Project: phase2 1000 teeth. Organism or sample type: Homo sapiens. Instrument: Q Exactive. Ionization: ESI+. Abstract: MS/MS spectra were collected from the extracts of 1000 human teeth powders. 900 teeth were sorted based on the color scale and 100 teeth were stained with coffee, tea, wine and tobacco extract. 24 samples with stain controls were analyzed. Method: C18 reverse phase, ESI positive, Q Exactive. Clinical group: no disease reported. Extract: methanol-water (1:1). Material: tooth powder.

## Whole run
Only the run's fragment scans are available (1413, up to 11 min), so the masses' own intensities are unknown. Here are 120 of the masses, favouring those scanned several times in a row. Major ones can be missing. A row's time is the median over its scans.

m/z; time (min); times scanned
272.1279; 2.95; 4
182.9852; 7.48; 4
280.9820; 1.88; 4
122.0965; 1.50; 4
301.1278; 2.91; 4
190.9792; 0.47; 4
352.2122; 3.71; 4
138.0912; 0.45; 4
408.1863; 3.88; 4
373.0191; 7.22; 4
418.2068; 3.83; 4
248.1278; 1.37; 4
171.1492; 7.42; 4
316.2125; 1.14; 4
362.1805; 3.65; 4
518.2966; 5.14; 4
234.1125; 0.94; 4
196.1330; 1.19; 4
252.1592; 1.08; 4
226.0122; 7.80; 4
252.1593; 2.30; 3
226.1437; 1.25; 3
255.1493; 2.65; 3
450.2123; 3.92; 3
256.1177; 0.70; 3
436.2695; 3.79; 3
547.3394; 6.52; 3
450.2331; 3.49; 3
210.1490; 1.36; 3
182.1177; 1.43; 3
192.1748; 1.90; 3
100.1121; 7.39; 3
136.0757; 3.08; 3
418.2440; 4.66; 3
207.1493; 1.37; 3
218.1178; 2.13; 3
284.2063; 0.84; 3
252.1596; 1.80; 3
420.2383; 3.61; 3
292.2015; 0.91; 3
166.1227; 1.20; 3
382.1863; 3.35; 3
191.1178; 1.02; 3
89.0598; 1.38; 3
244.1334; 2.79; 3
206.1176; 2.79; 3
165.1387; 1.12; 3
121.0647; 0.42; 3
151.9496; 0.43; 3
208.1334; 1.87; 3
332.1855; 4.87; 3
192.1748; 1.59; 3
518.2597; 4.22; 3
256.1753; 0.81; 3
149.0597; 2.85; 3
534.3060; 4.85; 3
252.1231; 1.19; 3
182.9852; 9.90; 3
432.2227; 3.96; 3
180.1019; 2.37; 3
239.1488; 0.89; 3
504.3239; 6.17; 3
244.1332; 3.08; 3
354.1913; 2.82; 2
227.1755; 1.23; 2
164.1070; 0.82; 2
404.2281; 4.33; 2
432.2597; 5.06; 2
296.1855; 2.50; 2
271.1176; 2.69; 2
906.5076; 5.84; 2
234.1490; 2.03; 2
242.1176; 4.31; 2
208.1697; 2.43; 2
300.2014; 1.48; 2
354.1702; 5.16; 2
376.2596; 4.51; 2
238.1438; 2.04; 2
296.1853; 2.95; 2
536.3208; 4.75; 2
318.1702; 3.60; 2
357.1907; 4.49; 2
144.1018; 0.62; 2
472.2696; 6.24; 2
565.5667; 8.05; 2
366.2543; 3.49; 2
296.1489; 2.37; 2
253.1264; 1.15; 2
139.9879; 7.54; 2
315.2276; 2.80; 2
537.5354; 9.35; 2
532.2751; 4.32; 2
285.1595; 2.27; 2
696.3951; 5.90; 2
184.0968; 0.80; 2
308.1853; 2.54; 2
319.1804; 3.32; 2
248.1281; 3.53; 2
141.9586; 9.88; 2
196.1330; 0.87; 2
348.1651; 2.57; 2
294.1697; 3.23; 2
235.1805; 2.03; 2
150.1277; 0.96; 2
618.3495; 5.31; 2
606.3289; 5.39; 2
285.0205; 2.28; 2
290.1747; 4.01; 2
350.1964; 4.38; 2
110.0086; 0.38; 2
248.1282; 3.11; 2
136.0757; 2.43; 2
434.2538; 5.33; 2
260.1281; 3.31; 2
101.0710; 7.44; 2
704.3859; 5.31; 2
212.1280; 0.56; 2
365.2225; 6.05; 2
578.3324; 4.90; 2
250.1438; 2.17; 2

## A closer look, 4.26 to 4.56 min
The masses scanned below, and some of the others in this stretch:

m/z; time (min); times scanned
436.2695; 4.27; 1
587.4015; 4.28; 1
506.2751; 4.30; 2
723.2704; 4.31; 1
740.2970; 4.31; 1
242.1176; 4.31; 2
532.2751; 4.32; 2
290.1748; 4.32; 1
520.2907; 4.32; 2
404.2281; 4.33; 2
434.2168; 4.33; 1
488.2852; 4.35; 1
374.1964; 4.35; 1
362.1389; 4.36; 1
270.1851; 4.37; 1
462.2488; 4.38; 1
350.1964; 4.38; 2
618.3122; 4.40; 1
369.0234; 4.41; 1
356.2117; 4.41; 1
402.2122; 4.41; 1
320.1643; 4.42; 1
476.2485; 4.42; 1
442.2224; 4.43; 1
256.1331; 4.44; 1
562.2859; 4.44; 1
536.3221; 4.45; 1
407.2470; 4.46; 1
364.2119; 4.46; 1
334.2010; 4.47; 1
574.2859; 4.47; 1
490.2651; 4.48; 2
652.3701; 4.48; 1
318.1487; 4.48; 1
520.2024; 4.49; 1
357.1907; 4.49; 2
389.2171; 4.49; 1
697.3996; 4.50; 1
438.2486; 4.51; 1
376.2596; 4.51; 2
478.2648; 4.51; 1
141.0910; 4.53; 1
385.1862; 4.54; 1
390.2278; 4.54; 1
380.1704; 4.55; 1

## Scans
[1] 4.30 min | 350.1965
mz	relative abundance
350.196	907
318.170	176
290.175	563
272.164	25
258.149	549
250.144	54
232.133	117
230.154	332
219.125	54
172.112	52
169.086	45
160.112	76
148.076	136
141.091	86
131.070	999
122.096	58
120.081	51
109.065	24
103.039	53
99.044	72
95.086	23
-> Ion formula C19H28NO5+; adduct and structure open. (p = 0.97).
Peak formulas, by exact mass: 99.044 = C5H7O2+; 103.039 = C4H7O3+; 120.081 = C8H10N+; 122.096 = C8H12N+; 131.070 = C6H11O3+; 141.091 = C8H13O2+; 148.076 = C9H10NO+; 160.112 = C11H14N+; 169.086 = C9H13O3+; 172.112 = C12H14N+; 230.154 = C15H20NO+; 232.133 = C14H18NO2+; 250.144 = C14H20NO3+; 258.149 = C16H20NO2+ (C3H8O3 lost); 290.175 = C17H24NO3+ (C2H4O2 lost); 318.170 = C18H24NO4+ (CH4O lost); 350.196 = C19H28NO5+ precursor

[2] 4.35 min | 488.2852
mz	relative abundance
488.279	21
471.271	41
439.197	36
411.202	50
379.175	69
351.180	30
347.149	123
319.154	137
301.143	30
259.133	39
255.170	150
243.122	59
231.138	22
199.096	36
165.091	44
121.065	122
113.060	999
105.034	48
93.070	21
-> Ion C24H42NO9+, likely [M+NH4]+ of C24H38O9; structure open. (p = 0.89).
Structure candidates for C24H38O9 [M+NH4]+, most likely first: C=C(C)C(=O)OCCOCCOCCOCCOCCOCCOCCOc1ccccc1 (35%); something else (65%)
Peak formulas, by exact mass: 105.034 = C7H5O+; 113.060 = C6H9O2+; 121.065 = C8H9O+; 165.091 = C10H13O2+; 243.122 = C12H19O5+; 411.202 = C21H31O8+

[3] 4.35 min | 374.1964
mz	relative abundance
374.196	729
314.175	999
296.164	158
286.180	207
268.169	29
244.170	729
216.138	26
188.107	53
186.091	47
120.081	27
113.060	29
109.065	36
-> Ion formula probably C21H28NO5+. (p = 0.90).
Peak formulas, by exact mass: 186.091 = C12H12NO+; 188.107 = C12H14NO+; 244.170 = C16H22NO+; 286.180 = C18H24NO2+ (C3H4O3 lost); 296.164 = C19H22NO2+ (C2H6O3 lost); 314.175 = C19H24NO3+ (C2H4O2 lost); 374.196 = C21H28NO5+ precursor

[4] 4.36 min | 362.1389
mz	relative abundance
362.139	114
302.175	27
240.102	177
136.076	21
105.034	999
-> Ion C22H20NO4+, likely [M+H]+ of C22H19NO4; structure open. (p = 0.86).
Structure candidates for C22H19NO4 [M+H]+, most likely first: [4-(2-aminoethyl)-2-benzoyloxyphenyl] benzoate, NCCc1ccc(OC(=O)c2ccccc2)c(OC(=O)c2ccccc2)c1 (7%); Cc1ncc(COC(=O)c2ccccc2)c(C)c1OC(=O)c1ccccc1 (in silico) (6%); something else (87%)
Peak formulas, by exact mass: 105.034 = C7H5O+; 240.102 = C15H14NO2+; 362.139 = C22H20NO4+ precursor

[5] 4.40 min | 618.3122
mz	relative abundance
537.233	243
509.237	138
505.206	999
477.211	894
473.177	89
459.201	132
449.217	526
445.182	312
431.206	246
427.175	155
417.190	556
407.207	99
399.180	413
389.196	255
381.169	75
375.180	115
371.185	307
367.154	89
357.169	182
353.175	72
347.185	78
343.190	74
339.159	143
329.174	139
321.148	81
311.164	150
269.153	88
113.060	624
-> Fragments with one fitting formula: 113.060 C6H9O2+.

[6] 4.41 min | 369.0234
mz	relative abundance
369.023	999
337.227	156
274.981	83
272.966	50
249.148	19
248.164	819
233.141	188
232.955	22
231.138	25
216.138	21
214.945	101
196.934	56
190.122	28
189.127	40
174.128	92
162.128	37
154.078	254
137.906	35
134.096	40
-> Reads as inorganic or metal-containing ion. A better scan would help confirm this. (p = 0.78)

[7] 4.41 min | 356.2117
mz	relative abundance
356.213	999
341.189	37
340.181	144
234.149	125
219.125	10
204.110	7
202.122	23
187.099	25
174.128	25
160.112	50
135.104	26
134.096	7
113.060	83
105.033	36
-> Fragments with one fitting formula: 174.128 C12H16N+, 160.112 C11H14N+, 113.060 C6H9O2+.

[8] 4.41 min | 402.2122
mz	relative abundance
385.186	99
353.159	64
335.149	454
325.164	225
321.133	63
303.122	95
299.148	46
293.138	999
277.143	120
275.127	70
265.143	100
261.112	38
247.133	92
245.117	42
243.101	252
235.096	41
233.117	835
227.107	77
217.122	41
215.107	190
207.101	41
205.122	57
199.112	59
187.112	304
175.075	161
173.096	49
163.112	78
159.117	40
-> Ion C19H32NO8+, likely [M+NH4]+ of C19H28O8; structure open. (p = 0.78).
Peak formulas, by exact mass: 163.112 = C11H15O+; 173.096 = C12H13O+; 175.075 = C11H11O2+; 187.112 = C13H15O+; 199.112 = C14H15O+; 205.122 = C13H17O2+; 207.101 = C12H15O3+; 215.107 = C14H15O2+; 217.122 = C14H17O2+; 265.143 = C15H21O4+; 275.127 = C16H19O4+; 277.143 = C16H21O4+; 293.138 = C16H21O5+; 299.148 = C15H23O6+; 303.122 = C17H19O5+; 321.133 = C17H21O6+; 325.164 = C17H25O6+ (C2H7NO2 lost); 335.149 = C18H23O6+; 353.159 = C18H25O7+; 385.186 = C19H29O8+ (NH3 lost)

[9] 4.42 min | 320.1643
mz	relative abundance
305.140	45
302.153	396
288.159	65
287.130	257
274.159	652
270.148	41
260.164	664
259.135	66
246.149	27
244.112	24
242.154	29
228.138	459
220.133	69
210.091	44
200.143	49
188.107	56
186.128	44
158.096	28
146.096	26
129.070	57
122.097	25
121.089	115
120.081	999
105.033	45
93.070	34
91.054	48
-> Ion C21H22NO2+, likely [M+H]+ of C21H21NO2; structure open. (p = 0.93).
Peak formulas, by exact mass: 91.054 = C7H7+; 105.033 = C7H5O+; 120.081 = C8H10N+; 121.089 = C8H11N+•; 129.070 = C10H9+; 186.128 = C13H16N+; 188.107 = C12H14NO+; 200.143 = C14H18N+; 210.091 = C14H12NO+; 220.133 = C13H18NO2+; 228.138 = C15H18NO+ (C6H4O lost); 270.148 = C17H20NO2+ (C4H2 lost); 274.159 = C20H20N+ (CH2O2 lost); 287.130 = C20H17NO+•; 302.153 = C21H20NO+ (H2O lost)

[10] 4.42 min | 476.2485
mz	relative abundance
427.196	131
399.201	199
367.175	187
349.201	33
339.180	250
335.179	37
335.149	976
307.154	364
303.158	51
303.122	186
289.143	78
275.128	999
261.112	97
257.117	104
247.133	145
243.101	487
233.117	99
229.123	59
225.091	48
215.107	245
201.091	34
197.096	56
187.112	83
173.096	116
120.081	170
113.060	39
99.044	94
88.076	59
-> Fragments with one fitting formula: 120.081 C8H10N+, 99.044 C5H7O2+, 88.076 C4H10NO+. Often a marker: 120.081 (phenylalanine immonium); isomers are possible.

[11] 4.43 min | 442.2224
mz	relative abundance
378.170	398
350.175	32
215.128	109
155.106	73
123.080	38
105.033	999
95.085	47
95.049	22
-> Ion formula C25H32NO6+; adduct and structure open. (p = 0.98). Class: Benzene and substituted derivatives.
Peak formulas, by exact mass: 95.085 = C7H11+; 105.033 = C7H5O+; 155.106 = C9H15O2+; 215.128 = C11H19O4+; 378.170 = C23H24NO4+

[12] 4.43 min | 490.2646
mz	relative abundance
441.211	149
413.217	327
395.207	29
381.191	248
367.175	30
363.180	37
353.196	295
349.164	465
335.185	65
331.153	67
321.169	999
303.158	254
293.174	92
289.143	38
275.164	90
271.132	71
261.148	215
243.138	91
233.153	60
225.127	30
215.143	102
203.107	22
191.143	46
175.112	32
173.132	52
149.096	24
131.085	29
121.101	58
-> Fragments with one fitting formula: 173.132 C13H17+, 121.101 C9H13+.

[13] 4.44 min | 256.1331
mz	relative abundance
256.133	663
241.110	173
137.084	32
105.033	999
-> Ion formula C16H18NO2+; adduct and structure open. (p = 1.00).
Peak formulas, by exact mass: 105.033 = C7H5O+; 241.110 = C15H15NO2+•; 256.133 = C16H18NO2+ precursor

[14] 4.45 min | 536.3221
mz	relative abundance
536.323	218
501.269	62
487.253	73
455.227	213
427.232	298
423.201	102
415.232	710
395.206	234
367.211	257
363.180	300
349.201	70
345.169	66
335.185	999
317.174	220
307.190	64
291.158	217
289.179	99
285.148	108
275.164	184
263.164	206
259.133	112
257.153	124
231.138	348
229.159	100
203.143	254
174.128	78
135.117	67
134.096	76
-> Ion formula probably C29H46NO8+. (p = 0.57).
Peak formulas, by exact mass: 134.096 = C9H12N+; 135.117 = C10H15+; 174.128 = C12H16N+; 203.143 = C14H19O+; 229.159 = C16H21O+; 231.138 = C15H19O2+; 257.153 = C17H21O2+; 259.133 = C16H19O3+; 263.164 = C16H23O3+; 275.164 = C17H23O3+; 285.148 = C18H21O3+; 289.179 = C18H25O3+; 291.158 = C17H23O4+; 307.190 = C18H27O4+; 317.174 = C19H25O4+; 335.185 = C19H27O5+; 345.169 = C20H25O5+; 349.201 = C20H29O5+; 363.180 = C20H27O6+; 367.211 = C20H31O6+; 395.206 = C21H31O7+; 415.232 = C21H35O8+; 423.201 = C22H31O8+; 427.232 = C22H35O8+; 536.323 = C29H46NO8+ precursor

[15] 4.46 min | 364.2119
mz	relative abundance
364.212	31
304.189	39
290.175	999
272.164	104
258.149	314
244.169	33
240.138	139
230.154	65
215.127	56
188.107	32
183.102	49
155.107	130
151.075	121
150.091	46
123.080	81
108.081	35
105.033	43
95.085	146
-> Ion C20H30NO5+, likely [M+H]+ of C20H29NO5; structure open. (p = 0.99).
Peak formulas, by exact mass: 95.085 = C7H11+; 105.033 = C7H5O+; 123.080 = C8H11O+; 150.091 = C9H12NO+; 151.075 = C9H11O2+; 155.107 = C9H15O2+; 183.102 = C10H15O3+; 215.127 = C11H19O4+; 230.154 = C15H20NO+; 258.149 = C16H20NO2+; 272.164 = C17H22NO2+ (C3H8O3 lost); 290.175 = C17H24NO3+ (C3H6O2 lost); 364.212 = C20H30NO5+ precursor

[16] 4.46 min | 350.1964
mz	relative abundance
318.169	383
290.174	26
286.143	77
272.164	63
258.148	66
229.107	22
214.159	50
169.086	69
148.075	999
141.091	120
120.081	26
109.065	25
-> Ion formula probably C19H28NO5+. (p = 0.74).
Peak formulas, by exact mass: 141.091 = C8H13O2+; 148.075 = C9H10NO+; 169.086 = C9H13O3+; 214.159 = C15H20N+; 258.148 = C16H20NO2+ (C3H8O3 lost); 272.164 = C17H22NO2+ (C2H6O3 lost); 286.143 = C17H20NO3+; 318.169 = C18H24NO4+ (CH4O lost)

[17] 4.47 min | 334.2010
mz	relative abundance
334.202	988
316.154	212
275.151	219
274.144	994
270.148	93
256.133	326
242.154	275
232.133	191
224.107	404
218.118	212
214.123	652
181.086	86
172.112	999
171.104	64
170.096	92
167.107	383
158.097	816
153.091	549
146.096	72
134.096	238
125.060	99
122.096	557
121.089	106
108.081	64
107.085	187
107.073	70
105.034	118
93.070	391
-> Ion formula probably C19H28NO4+. (p = 0.84).
Peak formulas, by exact mass: 93.070 = C7H9+; 105.034 = C7H5O+; 107.085 = C8H11+; 108.081 = C7H10N+; 121.089 = C8H11N+•; 122.096 = C8H12N+; 125.060 = C7H9O2+; 134.096 = C9H12N+; 146.096 = C10H12N+; 153.091 = C9H13O2+; 158.097 = C11H12N+; 167.107 = C10H15O2+; 170.096 = C12H12N+; 172.112 = C12H14N+; 181.086 = C10H13O3+; 214.123 = C14H16NO+; 218.118 = C13H16NO2+; 232.133 = C14H18NO2+; 242.154 = C16H20NO+ (C3H8O3 lost); 256.133 = C16H18NO2+; 270.148 = C17H20NO2+; 274.144 = C16H20NO3+ (C3H8O lost); 275.151 = C16H21NO3+•; 334.202 = C19H28NO4+ precursor

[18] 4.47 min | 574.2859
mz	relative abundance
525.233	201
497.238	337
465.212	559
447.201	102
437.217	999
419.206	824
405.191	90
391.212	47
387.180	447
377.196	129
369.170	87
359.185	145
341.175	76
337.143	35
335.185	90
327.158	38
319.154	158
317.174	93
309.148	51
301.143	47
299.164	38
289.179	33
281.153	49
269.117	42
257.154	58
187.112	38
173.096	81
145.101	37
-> Ion C27H44NO12+, likely [M+NH4]+ of C27H40O12; structure open. (p = 0.71).
Peak formulas, by exact mass: 173.096 = C12H13O+; 257.154 = C17H21O2+; 269.117 = C17H17O3+; 281.153 = C19H21O2+; 301.143 = C18H21O4+; 309.148 = C20H21O3+; 317.174 = C19H25O4+; 319.154 = C18H23O5+; 335.185 = C19H27O5+; 377.196 = C21H29O6+; 391.212 = C22H31O6+; 437.217 = C23H33O8+; 447.201 = C24H31O8+; 465.212 = C24H33O9+; 497.238 = C25H37O10+ (C2H7NO2 lost); 525.233 = C26H37O11+

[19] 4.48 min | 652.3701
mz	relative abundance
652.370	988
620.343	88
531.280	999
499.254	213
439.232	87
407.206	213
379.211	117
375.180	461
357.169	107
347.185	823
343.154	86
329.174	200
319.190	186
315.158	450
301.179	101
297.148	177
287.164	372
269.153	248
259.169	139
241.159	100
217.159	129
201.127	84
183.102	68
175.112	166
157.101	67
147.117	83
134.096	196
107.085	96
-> Ranked ion formulas (unconfirmed): C34H54NO11+, score 0.54. Assuming C34H54NO11+: fragments: 620.343 C33H50NO10+, 531.280 C26H43O11+, 499.254 C25H39O10+, 439.232 C23H35O8+, 407.206 C22H31O7+, 379.211 C21H31O6+, 375.180 C21H27O6+, 357.169 C21H25O5+, 347.185 C20H27O5+, 343.154 C20H23O5+, 329.174 C20H25O4+, 319.190 C19H27O4+, 315.158 C19H23O4+, 301.179 C19H25O3+, 297.148 C19H21O3+, 287.164 C18H23O3+, 269.153 C18H21O2+, 259.169 C17H23O2+, 241.159 C17H21O+, 217.159 C15H21O+, 201.127 C14H17O+, 183.102 C10H15O3+, 175.112 C12H15O+, 157.101 C12H13+, 147.117 C11H15+, 107.085 C8H11+.

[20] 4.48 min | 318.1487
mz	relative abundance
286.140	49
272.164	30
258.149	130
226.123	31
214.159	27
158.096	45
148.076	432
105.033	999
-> Ion formula probably C21H20NO2+. (p = 0.75).
Peak formulas, by exact mass: 105.033 = C7H5O+; 148.076 = C9H10NO+; 158.096 = C11H12N+

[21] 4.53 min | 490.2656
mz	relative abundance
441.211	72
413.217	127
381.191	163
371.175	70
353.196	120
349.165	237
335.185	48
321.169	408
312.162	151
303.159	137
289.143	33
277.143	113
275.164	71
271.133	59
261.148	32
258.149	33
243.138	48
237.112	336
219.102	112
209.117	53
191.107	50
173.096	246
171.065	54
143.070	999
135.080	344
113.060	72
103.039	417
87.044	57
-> Fragments with one fitting formula: 143.070 C7H11O3+, 135.080 C9H11O+, 113.060 C6H9O2+, 103.039 C4H7O3+, 87.044 C4H7O2+.

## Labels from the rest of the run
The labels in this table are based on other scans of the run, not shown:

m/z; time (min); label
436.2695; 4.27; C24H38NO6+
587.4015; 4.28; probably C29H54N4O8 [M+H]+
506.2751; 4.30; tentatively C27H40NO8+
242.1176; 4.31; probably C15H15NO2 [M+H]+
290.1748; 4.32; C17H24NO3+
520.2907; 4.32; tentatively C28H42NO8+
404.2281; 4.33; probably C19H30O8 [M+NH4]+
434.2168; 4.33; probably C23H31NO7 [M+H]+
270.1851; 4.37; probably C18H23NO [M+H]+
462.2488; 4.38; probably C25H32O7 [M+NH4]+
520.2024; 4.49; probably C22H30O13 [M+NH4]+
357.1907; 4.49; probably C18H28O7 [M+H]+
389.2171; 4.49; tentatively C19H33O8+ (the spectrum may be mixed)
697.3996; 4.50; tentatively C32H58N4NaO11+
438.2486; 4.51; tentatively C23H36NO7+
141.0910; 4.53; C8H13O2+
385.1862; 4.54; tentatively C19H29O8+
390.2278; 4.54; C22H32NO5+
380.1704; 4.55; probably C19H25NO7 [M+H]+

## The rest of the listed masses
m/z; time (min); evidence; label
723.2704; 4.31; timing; probably [2M+H]+ of the molecule that gives 362.1389 (C22H19NO4)
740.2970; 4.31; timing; probably [2M+NH4]+ of the molecule that gives 362.1389 (C22H19NO4)
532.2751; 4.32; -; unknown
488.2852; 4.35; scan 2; probably C24H38O9 [M+NH4]+
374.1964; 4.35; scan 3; tentatively C21H28NO5+
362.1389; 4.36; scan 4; probably C22H19NO4 [M+H]+
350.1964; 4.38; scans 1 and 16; C19H28NO5+
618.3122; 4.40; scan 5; unknown
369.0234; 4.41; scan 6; probably an inorganic or metal-containing ion
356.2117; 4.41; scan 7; unknown
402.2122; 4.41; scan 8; probably C19H28O8 [M+NH4]+
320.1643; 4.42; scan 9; probably C21H21NO2 [M+H]+
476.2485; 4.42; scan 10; unknown
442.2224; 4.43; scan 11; C25H32NO6+
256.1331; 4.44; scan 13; C16H18NO2+
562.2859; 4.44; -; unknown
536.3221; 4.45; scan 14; tentatively C29H46NO8+
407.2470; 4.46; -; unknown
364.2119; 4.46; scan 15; probably C20H29NO5 [M+H]+
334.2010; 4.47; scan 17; tentatively C19H28NO4+
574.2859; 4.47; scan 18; probably C27H40O12 [M+NH4]+
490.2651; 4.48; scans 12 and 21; unknown
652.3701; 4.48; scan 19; unknown
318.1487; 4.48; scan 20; tentatively C21H20NO2+
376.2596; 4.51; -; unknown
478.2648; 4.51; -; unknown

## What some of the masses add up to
- At 4.36 min, 3 masses probably come from one molecule, C22H19NO4: 362.1389 [M+H]+, 723.2704 [2M+H]+ and 740.2970 [2M+NH4]+.